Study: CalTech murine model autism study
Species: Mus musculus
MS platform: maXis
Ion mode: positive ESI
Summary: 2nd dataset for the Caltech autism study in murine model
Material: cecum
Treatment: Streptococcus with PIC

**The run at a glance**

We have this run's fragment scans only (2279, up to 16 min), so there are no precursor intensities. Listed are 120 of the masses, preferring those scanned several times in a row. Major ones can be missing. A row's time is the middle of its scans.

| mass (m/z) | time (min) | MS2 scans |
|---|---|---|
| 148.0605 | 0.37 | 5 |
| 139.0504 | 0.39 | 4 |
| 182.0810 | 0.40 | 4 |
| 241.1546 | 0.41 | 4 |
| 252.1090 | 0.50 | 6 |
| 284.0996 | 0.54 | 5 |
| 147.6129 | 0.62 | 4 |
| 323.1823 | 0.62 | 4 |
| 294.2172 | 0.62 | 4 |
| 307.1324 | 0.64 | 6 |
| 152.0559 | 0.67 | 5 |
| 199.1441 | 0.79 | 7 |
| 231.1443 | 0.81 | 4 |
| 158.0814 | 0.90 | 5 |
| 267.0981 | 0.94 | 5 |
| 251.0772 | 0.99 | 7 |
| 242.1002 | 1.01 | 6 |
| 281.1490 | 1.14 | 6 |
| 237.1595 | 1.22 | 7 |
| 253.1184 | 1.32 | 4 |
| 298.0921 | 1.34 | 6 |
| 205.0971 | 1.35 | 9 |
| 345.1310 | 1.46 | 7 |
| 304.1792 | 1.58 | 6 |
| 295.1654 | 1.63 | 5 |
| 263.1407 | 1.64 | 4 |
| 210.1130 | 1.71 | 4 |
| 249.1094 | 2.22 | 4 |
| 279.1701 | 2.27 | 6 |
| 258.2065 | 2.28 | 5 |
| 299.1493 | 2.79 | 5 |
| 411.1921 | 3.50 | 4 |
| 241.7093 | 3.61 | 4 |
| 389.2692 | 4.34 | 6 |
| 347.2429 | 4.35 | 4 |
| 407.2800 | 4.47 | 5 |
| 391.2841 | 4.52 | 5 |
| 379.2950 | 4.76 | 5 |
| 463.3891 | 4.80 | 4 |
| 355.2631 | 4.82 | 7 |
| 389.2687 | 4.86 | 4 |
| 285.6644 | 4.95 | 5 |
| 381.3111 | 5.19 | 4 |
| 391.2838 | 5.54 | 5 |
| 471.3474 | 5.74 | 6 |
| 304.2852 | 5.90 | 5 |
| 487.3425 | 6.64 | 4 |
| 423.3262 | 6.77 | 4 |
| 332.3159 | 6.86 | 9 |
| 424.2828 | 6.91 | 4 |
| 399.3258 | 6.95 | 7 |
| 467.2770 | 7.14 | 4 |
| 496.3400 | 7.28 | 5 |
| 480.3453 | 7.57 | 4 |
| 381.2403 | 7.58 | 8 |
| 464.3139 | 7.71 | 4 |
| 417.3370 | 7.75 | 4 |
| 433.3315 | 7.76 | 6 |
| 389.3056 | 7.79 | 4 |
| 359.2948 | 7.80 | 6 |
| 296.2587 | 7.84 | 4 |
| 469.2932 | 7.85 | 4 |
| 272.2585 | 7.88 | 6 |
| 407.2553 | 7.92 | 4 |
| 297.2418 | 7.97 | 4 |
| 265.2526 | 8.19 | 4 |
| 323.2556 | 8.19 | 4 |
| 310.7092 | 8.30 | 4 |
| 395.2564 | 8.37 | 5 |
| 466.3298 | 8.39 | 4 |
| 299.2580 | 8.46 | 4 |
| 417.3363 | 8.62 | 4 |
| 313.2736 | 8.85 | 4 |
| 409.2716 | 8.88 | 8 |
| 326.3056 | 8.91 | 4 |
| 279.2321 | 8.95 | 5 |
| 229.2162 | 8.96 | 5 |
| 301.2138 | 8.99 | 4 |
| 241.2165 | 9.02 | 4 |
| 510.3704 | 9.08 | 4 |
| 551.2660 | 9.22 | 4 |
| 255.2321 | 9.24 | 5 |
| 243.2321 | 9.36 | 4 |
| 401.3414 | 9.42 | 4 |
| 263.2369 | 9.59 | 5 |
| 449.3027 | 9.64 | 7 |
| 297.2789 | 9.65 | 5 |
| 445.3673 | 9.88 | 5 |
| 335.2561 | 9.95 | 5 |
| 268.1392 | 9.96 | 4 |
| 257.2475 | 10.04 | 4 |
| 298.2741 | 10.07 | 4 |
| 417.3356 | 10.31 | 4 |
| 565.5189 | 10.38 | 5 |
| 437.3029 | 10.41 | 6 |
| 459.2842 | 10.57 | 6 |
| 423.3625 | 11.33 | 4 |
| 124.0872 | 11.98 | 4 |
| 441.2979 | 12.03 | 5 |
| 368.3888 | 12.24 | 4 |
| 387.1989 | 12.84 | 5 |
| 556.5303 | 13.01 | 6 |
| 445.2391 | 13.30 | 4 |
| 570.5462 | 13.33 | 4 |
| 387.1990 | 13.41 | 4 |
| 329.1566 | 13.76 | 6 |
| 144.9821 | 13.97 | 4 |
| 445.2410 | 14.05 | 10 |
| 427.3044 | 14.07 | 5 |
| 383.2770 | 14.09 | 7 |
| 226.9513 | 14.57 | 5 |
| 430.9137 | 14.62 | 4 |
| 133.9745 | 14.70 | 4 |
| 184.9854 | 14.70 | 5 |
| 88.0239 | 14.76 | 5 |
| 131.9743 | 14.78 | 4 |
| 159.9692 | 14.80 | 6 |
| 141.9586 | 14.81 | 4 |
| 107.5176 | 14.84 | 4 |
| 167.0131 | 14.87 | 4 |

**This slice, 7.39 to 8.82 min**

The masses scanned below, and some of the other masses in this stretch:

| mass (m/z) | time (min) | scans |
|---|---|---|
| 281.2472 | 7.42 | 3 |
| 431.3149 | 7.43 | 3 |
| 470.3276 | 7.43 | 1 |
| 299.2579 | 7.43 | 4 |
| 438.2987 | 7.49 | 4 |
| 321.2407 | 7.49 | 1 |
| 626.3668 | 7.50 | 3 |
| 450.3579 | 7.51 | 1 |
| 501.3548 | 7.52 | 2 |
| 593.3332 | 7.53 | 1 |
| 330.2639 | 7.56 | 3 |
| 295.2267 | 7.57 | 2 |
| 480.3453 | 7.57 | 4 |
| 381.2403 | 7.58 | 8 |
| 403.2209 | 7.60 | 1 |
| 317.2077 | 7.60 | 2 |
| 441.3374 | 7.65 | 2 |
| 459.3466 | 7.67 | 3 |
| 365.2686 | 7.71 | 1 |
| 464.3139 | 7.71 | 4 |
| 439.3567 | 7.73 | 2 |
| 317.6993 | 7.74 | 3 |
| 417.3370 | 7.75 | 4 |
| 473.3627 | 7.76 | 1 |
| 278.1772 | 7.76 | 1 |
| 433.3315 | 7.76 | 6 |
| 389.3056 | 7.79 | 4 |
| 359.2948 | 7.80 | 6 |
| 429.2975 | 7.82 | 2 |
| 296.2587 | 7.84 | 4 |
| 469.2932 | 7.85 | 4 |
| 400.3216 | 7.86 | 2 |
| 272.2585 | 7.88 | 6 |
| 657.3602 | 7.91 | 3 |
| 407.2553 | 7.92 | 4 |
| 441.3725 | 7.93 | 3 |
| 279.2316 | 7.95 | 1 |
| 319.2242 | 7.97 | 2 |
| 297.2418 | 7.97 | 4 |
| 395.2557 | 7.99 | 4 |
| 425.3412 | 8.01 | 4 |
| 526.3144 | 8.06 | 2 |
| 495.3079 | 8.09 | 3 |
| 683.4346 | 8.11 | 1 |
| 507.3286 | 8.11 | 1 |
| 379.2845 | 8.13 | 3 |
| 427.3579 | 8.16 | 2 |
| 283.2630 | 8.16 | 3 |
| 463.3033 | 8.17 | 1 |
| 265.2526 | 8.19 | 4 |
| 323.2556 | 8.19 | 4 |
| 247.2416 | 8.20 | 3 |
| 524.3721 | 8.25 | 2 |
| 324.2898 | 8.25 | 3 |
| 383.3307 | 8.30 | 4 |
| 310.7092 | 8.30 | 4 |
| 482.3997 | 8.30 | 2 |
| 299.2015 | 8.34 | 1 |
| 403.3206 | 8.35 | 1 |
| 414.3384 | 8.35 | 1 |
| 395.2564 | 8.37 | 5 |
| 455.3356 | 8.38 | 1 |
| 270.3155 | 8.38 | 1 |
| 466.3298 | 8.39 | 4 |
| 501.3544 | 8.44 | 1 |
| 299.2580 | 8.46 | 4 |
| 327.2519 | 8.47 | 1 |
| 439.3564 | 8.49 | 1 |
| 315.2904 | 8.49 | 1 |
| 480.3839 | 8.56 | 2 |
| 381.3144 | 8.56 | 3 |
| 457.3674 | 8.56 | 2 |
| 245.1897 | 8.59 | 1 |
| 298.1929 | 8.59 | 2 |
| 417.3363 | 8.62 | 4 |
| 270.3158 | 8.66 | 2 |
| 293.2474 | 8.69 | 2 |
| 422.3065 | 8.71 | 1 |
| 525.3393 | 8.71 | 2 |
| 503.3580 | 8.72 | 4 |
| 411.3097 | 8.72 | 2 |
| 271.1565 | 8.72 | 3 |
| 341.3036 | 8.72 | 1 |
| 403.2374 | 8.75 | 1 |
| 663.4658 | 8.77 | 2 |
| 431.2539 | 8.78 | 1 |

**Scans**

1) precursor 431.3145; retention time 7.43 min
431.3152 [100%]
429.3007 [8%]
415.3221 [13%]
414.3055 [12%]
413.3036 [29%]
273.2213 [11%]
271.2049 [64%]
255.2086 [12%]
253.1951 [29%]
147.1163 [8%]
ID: Likely formula C27H42O4 ([M+H]+, ion C27H43O4+).
Peak assignments:
m/z 431.3152 precursor
m/z 413.3036 C27H41O3+ loss of H2O
m/z 273.2213 C19H29O+
m/z 271.2049 C19H27O+
m/z 253.1951 C19H25+
m/z 147.1163 C11H15+

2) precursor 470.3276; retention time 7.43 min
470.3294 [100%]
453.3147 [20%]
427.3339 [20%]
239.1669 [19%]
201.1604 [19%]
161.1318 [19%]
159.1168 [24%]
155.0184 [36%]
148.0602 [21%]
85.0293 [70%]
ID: Fragments with one fitting formula: 159.1168 C12H15+, 85.0293 C4H5O2+. Formula: undetermined. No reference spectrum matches.

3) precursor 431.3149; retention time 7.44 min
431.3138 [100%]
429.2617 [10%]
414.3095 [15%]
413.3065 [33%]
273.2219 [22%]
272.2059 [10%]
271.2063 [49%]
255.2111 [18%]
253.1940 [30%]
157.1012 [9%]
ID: The ion is C27H43O4+.
Peak assignments:
m/z 431.3138 precursor
m/z 413.3065 C27H41O3+ loss of H2O
m/z 273.2219 C19H29O+
m/z 271.2063 C19H27O+
m/z 255.2111 C19H27+
m/z 253.1940 C19H25+
m/z 157.1012 C12H13+

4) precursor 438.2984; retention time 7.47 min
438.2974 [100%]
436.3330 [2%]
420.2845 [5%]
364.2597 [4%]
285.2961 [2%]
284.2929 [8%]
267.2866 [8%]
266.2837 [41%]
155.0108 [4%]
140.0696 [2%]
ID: [M+H]+ of C21H44NO6P. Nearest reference: LPE O-16:1; the fit is partial. The chain is known only by its carbons and double bonds.
Peak assignments:
m/z 438.2974 precursor
m/z 420.2845 C21H43NO5P+ loss of H2O
m/z 364.2597 C18H39NO4P+ loss of C3H6O2
m/z 284.2929 C18H38NO+
m/z 266.2837 C18H36N+
m/z 155.0108 C3H8O5P+

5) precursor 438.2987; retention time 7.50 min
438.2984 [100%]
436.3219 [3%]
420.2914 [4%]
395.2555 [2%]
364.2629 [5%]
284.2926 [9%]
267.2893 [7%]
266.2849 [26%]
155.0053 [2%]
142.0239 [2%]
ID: Likely formula C21H44NO6P ([M+H]+, ion C21H45NO6P+).
Peak assignments:
m/z 438.2984 precursor
m/z 395.2555 C19H40O6P+ loss of C2H5N
m/z 364.2629 C18H39NO4P+ loss of C3H6O2
m/z 284.2926 C18H38NO+
m/z 266.2849 C18H36N+

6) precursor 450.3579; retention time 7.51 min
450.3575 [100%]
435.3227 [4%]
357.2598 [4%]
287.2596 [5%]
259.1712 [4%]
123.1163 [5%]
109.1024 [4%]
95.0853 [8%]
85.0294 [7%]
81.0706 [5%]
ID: Candidate ion formulas, none certain: C27H48NO4+ 0.78. If C27H48NO4+: fragments: 287.2596 C17H35O3+, 123.1163 C9H15+, 109.1024 C8H13+, 95.0853 C7H11+, 85.0294 C4H5O2+, 81.0706 C6H9+. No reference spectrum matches.

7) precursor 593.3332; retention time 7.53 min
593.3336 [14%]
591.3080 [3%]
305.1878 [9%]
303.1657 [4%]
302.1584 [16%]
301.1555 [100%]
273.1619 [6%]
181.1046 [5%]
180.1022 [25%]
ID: The ion is C33H45N4O6+. Class: Tetrapyrroles and derivatives.
Peak assignments:
m/z 593.3336 precursor
m/z 301.1555 C17H21N2O3+
m/z 180.1022 C10H14NO2+

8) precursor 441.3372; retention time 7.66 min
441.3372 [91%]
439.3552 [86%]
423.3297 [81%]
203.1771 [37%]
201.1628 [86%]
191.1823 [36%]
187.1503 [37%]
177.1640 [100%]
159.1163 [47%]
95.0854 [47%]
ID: The ion is C29H45O3+.

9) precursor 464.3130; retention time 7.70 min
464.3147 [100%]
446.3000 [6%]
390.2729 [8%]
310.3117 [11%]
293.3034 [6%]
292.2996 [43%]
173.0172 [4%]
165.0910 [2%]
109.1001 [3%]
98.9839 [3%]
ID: Likely formula C23H46NO6P ([M+H]+, ion C23H47NO6P+). Class: Glycerophospholipids.
Chance of each structure for C23H46NO6P [M+H]+:
CCCCCC=CCC=CCCCCCCCCNCCOP(=O)(O)OCC(O)CO (in silico) 0.14
not listed 0.86
Peak assignments:
m/z 464.3147 precursor
m/z 446.3000 C23H45NO5P+ loss of H2O
m/z 310.3117 C20H40NO+
m/z 292.2996 C20H38N+
m/z 165.0910 C10H13O2+
m/z 109.1001 C8H13+
m/z 98.9839 H4O4P+

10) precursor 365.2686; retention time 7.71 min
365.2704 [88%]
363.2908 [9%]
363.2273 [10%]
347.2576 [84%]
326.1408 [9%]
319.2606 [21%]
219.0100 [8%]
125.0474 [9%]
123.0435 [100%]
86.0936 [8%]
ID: The ion is C22H37O4+.
Peak assignments:
m/z 365.2704 precursor
m/z 347.2576 C22H35O3+ loss of H2O
m/z 319.2606 C21H35O2+ loss of CH2O2
m/z 123.0435 C7H7O2+

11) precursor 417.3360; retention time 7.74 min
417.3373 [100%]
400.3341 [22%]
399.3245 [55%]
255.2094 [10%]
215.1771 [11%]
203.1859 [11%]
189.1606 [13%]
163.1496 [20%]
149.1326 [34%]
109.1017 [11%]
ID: The ion is C27H45O3+. Class: Steroids and steroid derivatives.
Chance of each structure for C27H44O3 [M+H]+:
Calcitriol, C=C1C(=CC=C2CCCC3(C)C2CCC3C(C)CCCC(C)(C)O)CC(O)CC1O 0.24
Secalciferol, C=C1CCC(O)CC1=CC=C1CCCC2(C)C1CCC2C(C)CCC(O)C(C)(C)O 0.06
Tacalcitol, C=C1C(=CC=C2CCCC3(C)C2CCC3C(C)CCC(O)C(C)C)CC(O)CC1O 0.05
not listed 0.65
Peak assignments:
m/z 417.3373 precursor
m/z 399.3245 C27H43O2+ loss of H2O
m/z 255.2094 C19H27+
m/z 149.1326 C11H17+
m/z 109.1017 C8H13+

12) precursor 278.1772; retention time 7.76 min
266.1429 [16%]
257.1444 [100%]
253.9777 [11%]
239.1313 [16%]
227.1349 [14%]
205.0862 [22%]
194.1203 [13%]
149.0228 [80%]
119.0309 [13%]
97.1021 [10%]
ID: Fragments with one fitting formula: 97.1021 C7H13+. Candidate ion formulas, none certain: C13H28NO3S+ 0.29. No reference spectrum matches.

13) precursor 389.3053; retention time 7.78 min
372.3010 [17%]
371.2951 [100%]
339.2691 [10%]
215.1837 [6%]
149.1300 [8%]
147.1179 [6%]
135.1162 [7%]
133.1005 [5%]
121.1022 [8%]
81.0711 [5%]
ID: The ion is C25H41O3+. Class: Steroids and steroid derivatives.
Peak assignments:
m/z 371.2951 C25H39O2+ loss of H2O
m/z 339.2691 C24H35O+
m/z 147.1179 C11H15+
m/z 135.1162 C10H15+
m/z 133.1005 C10H13+
m/z 121.1022 C9H13+
m/z 81.0711 C6H9+

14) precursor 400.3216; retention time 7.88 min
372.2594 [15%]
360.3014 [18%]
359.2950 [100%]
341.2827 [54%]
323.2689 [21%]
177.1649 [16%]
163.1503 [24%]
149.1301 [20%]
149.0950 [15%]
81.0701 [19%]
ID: Best ion formula, uncertain: C26H42NO2+.
Peak assignments:
m/z 359.2950 C24H39O2+ loss of C2H3N
m/z 341.2827 C24H37O+ loss of C2H5NO
m/z 177.1649 C13H21+
m/z 149.0950 C10H13O+
m/z 81.0701 C6H9+

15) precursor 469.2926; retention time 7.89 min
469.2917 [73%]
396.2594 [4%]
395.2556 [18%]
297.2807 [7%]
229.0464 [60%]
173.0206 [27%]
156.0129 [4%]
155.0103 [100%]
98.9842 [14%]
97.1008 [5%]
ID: Lipid LPG O-16:1 (C22H45O8P, [M+H]+); chains and positions are not fixed.
Peak assignments:
m/z 469.2917 precursor
m/z 395.2556 C19H40O6P+ loss of C3H6O2
m/z 297.2807 C19H37O2+
m/z 229.0464 C6H14O7P+
m/z 173.0206 C3H10O6P+
m/z 155.0103 C3H8O5P+
m/z 98.9842 H4O4P+
m/z 97.1008 C7H13+

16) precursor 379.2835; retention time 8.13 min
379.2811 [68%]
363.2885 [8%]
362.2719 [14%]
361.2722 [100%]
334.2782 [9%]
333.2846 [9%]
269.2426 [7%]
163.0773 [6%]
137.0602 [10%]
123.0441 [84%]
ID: Likely formula C23H38O4 ([M+H]+, ion C23H39O4+).
Chance of each structure for C23H38O4 [M+H]+:
17-(3,5-dihydroxyphenyl)heptadecanoic acid, O=C(O)CCCCCCCCCCCCCCCCc1cc(O)cc(O)c1 (in silico) 0.10
not listed 0.90
Peak assignments:
m/z 379.2811 precursor
m/z 361.2722 C23H37O3+ loss of H2O
m/z 137.0602 C8H9O2+
m/z 123.0441 C7H7O2+

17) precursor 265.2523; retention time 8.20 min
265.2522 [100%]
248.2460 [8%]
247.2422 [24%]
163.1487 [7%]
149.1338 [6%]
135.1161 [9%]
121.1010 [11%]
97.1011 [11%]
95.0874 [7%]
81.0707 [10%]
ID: The ion is C18H33O+. Class: Fatty Acyls.
Peak assignments:
m/z 265.2522 precursor
m/z 247.2422 C18H31+ loss of H2O
m/z 163.1487 C12H19+
m/z 149.1338 C11H17+
m/z 135.1161 C10H15+
m/z 121.1010 C9H13+
m/z 97.1011 C7H13+
m/z 81.0707 C6H9+

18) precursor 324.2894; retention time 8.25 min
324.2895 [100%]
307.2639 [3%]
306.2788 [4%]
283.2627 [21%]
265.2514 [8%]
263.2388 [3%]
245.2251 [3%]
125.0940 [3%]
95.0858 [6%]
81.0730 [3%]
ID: The ion is C20H38NO2+.
Peak assignments:
m/z 324.2895 precursor
m/z 307.2639 C20H35O2+ loss of NH3
m/z 306.2788 C20H36NO+ loss of H2O
m/z 283.2627 C18H35O2+ loss of C2H3N
m/z 265.2514 C18H33O+ loss of C2H5NO
m/z 263.2388 C18H31O+ loss of C2H7NO
m/z 245.2251 C18H29+
m/z 95.0858 C7H11+

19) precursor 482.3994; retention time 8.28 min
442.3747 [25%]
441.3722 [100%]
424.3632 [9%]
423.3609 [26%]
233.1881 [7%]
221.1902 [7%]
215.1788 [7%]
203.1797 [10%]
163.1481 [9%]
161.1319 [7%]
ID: The ion is C32H52NO2+. Another ion of the same compound would help confirm this.
Peak assignments:
m/z 441.3722 C30H49O2+ loss of C2H3N
m/z 423.3609 C30H47O+ loss of C2H5NO
m/z 233.1881 C16H25O+
m/z 221.1902 C15H25O+
m/z 215.1788 C16H23+
m/z 203.1797 C15H23+
m/z 163.1481 C12H19+
m/z 161.1319 C12H17+

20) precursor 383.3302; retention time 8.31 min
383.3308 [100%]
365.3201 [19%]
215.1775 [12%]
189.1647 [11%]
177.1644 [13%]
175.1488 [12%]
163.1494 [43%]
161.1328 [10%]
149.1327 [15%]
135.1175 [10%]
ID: The ion is C27H43O+.
Peak assignments:
m/z 383.3308 precursor
m/z 365.3201 C27H41+ loss of H2O
m/z 189.1647 C14H21+
m/z 177.1644 C13H21+
m/z 175.1488 C13H19+
m/z 163.1494 C12H19+
m/z 161.1328 C12H17+
m/z 149.1327 C11H17+
m/z 135.1175 C10H15+

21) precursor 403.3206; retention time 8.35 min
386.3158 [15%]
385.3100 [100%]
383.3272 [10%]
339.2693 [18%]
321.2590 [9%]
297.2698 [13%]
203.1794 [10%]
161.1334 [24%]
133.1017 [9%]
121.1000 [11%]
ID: The ion is C26H43O3+.
Peak assignments:
m/z 385.3100 C26H41O2+ loss of H2O
m/z 339.2693 C24H35O+
m/z 321.2590 C24H33+
m/z 203.1794 C15H23+
m/z 161.1334 C12H17+
m/z 133.1017 C10H13+
m/z 121.1000 C9H13+

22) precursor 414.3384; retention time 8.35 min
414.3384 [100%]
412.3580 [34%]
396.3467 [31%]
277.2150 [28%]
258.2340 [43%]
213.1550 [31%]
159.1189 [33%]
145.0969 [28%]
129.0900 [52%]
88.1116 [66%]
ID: Best ion formula, uncertain: C27H44NO2+.

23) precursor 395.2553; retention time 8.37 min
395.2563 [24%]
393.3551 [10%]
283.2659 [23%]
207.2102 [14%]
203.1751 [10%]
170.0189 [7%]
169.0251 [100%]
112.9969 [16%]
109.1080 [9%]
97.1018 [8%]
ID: Fragments with one fitting formula: 97.1018 C7H13+. Formula: undetermined. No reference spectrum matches.

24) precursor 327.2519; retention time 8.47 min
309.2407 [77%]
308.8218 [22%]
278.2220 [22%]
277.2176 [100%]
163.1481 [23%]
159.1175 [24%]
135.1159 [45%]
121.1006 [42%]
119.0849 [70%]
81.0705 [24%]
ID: Likely formula C19H34O4 ([M+H]+, ion C19H35O4+).
Peak assignments:
m/z 309.2407 C19H33O3+ loss of H2O
m/z 277.2176 C18H29O2+
m/z 163.1481 C12H19+
m/z 159.1175 C12H15+
m/z 135.1159 C10H15+
m/z 121.1006 C9H13+
m/z 119.0849 C9H11+
m/z 81.0705 C6H9+

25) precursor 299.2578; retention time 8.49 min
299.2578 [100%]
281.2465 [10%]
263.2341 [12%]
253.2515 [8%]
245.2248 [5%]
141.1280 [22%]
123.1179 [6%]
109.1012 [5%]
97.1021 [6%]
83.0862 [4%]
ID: The ion is C18H35O3+.
Peak assignments:
m/z 299.2578 precursor
m/z 281.2465 C18H33O2+ loss of H2O
m/z 253.2515 C17H33O+ loss of CH2O2
m/z 245.2248 C18H29+ loss of 3 H2O
m/z 141.1280 C9H17O+
m/z 123.1179 C9H15+
m/z 109.1012 C8H13+
m/z 97.1021 C7H13+
m/z 83.0862 C6H11+

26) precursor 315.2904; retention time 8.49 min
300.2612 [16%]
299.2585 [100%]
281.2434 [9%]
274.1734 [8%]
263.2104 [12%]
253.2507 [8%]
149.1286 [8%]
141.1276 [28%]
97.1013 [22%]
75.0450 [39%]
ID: Best ion formula, uncertain: C19H39O3+.
Peak assignments:
m/z 299.2585 C18H35O3+ loss of CH4
m/z 253.2507 C17H33O+ loss of C2H6O2
m/z 141.1276 C9H17O+
m/z 97.1013 C7H13+
m/z 75.0450 C3H7O2+

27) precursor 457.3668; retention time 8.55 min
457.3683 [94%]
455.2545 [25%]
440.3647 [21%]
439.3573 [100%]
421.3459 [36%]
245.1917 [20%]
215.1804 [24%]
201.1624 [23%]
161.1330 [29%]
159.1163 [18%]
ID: The ion is C30H49O3+.
Peak assignments:
m/z 457.3683 precursor
m/z 439.3573 C30H47O2+ loss of H2O
m/z 421.3459 C30H45O+ loss of 2 H2O
m/z 245.1917 C17H25O+
m/z 215.1804 C16H23+
m/z 201.1624 C15H21+
m/z 161.1330 C12H17+
m/z 159.1163 C12H15+

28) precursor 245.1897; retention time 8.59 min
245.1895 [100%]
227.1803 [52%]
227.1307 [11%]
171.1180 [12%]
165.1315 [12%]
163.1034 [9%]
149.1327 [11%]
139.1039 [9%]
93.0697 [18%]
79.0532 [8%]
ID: Best ion formula, uncertain: C17H25O+.
Chance of each structure for C17H24O [M+H]+:
OC1CCCC12CCCC1C3C=CC=CC3CC12 0.17
C=C1C2C3CCC(C3)C2C(O)C2C3CCC(C3)C12 0.10
pentacyclo[6.6.1.13,6.19,14.02,7]heptadecan-16-one, O=C1C2CCCCC1C1CC2C2C3CCC(C3)C12 0.04
not listed 0.69
Peak assignments:
m/z 245.1895 precursor
m/z 227.1803 C17H23+ loss of H2O
m/z 171.1180 C13H15+ loss of C4H10O
m/z 149.1327 C11H17+ loss of C6H8O
m/z 93.0697 C7H9+
m/z 79.0532 C6H7+

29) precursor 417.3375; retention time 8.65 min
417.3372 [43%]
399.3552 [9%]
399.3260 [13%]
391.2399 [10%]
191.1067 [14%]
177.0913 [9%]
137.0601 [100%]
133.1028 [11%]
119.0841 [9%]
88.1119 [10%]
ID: Best ion formula, uncertain: C27H45O3+.
Peak assignments:
m/z 417.3372 precursor
m/z 399.3260 C27H43O2+ loss of H2O
m/z 191.1067 C12H15O2+
m/z 177.0913 C11H13O2+
m/z 137.0601 C8H9O2+

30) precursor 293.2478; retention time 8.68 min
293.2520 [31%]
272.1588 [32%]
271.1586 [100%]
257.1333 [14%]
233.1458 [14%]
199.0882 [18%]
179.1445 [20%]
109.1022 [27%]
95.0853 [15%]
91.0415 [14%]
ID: Best ion formula, uncertain: C19H33O2+. Much of the strong signal is not assigned to this ion.

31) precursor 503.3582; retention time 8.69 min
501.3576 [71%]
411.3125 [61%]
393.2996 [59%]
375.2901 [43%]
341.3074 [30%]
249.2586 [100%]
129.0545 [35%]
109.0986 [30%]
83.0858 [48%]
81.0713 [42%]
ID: Best ion formula, uncertain: C27H51O8+. A better scan would help confirm this.
Peak assignments:
m/z 411.3125 C24H43O5+ loss of C3H8O3
m/z 393.2996 C24H41O4+
m/z 375.2901 C24H39O3+
m/z 341.3074 C21H41O3+
m/z 249.2586 C18H33+
m/z 129.0545 C6H9O3+
m/z 83.0858 C6H11+

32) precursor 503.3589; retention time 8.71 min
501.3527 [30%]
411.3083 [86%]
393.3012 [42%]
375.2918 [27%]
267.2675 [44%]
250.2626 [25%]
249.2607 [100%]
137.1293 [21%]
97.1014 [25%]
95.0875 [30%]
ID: Best ion formula, uncertain: C27H51O8+. A better scan would help confirm this.

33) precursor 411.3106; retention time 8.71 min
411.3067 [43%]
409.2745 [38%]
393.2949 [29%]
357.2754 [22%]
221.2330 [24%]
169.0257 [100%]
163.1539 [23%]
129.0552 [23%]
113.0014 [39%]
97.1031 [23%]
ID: Best ion formula, uncertain: C24H43O5+. Much of the strong signal is not assigned to this ion.

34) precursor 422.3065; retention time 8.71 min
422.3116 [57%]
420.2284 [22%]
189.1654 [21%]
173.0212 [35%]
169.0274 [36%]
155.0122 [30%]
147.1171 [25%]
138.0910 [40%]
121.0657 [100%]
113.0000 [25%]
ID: Candidate ion formulas, none certain: C28H40NO2+ 0.63. The first would be C28H39NO2 as [M+H]+. If C28H40NO2+: fragments: 189.1654 C14H21+, 147.1171 C11H15+, 138.0910 C8H12NO+, 121.0657 C8H9O+. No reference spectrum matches.

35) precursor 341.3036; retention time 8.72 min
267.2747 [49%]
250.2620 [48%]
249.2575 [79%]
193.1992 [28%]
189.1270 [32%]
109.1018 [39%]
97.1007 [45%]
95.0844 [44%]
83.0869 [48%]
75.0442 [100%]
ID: The ion is C21H41O3+.
Peak assignments:
m/z 249.2575 C18H33+ loss of C3H8O3
m/z 109.1018 C8H13+
m/z 97.1007 C7H13+
m/z 95.0844 C7H11+
m/z 83.0869 C6H11+
m/z 75.0442 C3H7O2+

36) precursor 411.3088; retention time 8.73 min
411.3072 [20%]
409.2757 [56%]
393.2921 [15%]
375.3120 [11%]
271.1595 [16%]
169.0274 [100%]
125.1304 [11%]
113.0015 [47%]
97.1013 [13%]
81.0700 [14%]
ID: Fragments with one fitting formula: 97.1013 C7H13+, 81.0700 C6H9+. Formula: undetermined. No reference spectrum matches.

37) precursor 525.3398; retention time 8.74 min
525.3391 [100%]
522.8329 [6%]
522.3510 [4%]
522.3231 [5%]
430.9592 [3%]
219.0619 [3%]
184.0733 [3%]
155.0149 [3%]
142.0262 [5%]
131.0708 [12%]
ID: Best ion formula, uncertain: C27H50NaO8+. Another ion of the same compound would help confirm this.

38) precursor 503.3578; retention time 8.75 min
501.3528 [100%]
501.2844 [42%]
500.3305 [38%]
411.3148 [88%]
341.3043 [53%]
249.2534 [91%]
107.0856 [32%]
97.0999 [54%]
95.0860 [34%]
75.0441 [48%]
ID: Best ion formula, uncertain: C27H51O8+. Much of the strong signal is not assigned to this ion.

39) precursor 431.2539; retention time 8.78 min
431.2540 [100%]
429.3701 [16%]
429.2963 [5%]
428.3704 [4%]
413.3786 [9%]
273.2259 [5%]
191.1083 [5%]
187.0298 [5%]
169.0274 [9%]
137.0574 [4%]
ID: Formula: undetermined. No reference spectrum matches.

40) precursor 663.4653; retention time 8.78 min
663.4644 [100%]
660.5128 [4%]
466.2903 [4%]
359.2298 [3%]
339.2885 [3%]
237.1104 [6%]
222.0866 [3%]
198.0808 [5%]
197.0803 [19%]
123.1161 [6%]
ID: Formula: undetermined. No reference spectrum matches.

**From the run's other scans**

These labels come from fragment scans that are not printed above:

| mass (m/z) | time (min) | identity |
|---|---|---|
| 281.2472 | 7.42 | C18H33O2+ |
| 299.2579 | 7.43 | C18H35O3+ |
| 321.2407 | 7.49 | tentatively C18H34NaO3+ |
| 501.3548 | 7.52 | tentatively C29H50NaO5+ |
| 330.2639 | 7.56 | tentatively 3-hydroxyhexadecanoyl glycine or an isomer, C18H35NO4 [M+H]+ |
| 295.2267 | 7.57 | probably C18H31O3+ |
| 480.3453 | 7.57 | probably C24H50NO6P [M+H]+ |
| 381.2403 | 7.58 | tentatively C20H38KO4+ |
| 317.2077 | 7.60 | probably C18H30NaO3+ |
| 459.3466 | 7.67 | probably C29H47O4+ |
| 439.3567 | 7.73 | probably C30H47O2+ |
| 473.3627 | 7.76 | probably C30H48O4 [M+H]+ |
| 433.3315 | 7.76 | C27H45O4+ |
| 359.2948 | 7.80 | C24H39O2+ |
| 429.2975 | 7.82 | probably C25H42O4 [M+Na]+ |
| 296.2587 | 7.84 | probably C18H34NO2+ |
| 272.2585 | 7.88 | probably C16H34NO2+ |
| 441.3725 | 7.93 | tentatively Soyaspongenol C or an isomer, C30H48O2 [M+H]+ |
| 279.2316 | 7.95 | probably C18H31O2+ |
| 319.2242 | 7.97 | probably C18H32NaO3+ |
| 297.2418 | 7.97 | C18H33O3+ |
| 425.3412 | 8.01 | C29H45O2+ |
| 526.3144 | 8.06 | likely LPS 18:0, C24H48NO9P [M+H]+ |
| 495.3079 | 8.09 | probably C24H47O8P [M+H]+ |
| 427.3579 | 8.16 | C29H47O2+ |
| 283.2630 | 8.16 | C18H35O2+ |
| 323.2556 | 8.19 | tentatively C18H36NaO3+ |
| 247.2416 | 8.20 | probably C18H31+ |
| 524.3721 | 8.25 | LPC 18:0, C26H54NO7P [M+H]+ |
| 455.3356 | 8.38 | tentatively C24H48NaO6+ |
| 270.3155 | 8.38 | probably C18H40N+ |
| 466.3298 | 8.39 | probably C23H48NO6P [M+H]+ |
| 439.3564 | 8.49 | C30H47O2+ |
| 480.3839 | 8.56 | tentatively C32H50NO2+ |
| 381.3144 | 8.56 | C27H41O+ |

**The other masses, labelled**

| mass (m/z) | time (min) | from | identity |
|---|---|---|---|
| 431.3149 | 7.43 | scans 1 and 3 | probably C27H42O4 [M+H]+ |
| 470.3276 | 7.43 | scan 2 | not assigned |
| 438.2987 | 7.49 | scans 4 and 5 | tentatively LPE O-16:1 or an isomer, C21H44NO6P [M+H]+ |
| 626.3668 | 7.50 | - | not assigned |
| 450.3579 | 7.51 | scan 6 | not assigned |
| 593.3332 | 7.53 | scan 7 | C33H45N4O6+ |
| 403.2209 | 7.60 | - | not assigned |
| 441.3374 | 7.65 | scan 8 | probably C29H45O3+ |
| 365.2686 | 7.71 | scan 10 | C22H37O4+ |
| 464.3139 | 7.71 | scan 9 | probably C23H46NO6P [M+H]+ |
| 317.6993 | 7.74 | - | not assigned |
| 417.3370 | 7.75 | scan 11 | C27H45O3+ |
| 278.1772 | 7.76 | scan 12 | not assigned |
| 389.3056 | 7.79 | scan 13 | C25H41O3+ |
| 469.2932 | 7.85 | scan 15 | LPG O-16:1, C22H45O8P [M+H]+ |
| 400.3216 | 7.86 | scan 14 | tentatively C26H42NO2+ |
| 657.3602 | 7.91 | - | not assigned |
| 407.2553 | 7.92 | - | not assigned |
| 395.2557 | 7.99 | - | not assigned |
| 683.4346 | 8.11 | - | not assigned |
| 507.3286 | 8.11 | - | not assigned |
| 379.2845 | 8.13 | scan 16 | probably C23H38O4 [M+H]+ |
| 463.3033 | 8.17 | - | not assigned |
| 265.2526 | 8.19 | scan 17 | C18H33O+ |
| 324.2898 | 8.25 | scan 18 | C20H38NO2+ |
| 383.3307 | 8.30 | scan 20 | C27H43O+ |
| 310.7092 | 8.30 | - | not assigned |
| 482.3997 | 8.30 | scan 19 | probably C32H52NO2+ |
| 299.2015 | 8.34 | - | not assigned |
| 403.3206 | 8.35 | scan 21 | C26H43O3+ |
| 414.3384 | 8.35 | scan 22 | tentatively C27H44NO2+ |
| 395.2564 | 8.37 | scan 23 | not assigned |
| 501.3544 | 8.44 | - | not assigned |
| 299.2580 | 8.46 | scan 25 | C18H35O3+ |
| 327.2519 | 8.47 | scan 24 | probably C19H34O4 [M+H]+ |
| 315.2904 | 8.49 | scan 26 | tentatively C19H39O3+ |
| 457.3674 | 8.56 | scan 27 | C30H49O3+ |
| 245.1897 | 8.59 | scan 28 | tentatively C17H25O+ |
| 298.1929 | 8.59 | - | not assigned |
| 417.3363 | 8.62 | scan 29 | tentatively C27H45O3+ |
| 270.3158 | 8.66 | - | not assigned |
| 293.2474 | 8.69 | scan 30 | tentatively C19H33O2+ (the spectrum may be mixed) |
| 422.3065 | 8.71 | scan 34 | not assigned |
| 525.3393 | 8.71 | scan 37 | tentatively C27H50NaO8+ |
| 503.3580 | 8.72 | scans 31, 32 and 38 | tentatively C27H51O8+ |
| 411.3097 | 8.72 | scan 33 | tentatively C24H43O5+ (the spectrum may be mixed) |
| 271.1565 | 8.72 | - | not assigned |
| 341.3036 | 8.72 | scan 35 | C21H41O3+ |
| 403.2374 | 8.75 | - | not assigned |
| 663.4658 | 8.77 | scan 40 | not assigned |
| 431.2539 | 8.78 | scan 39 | not assigned |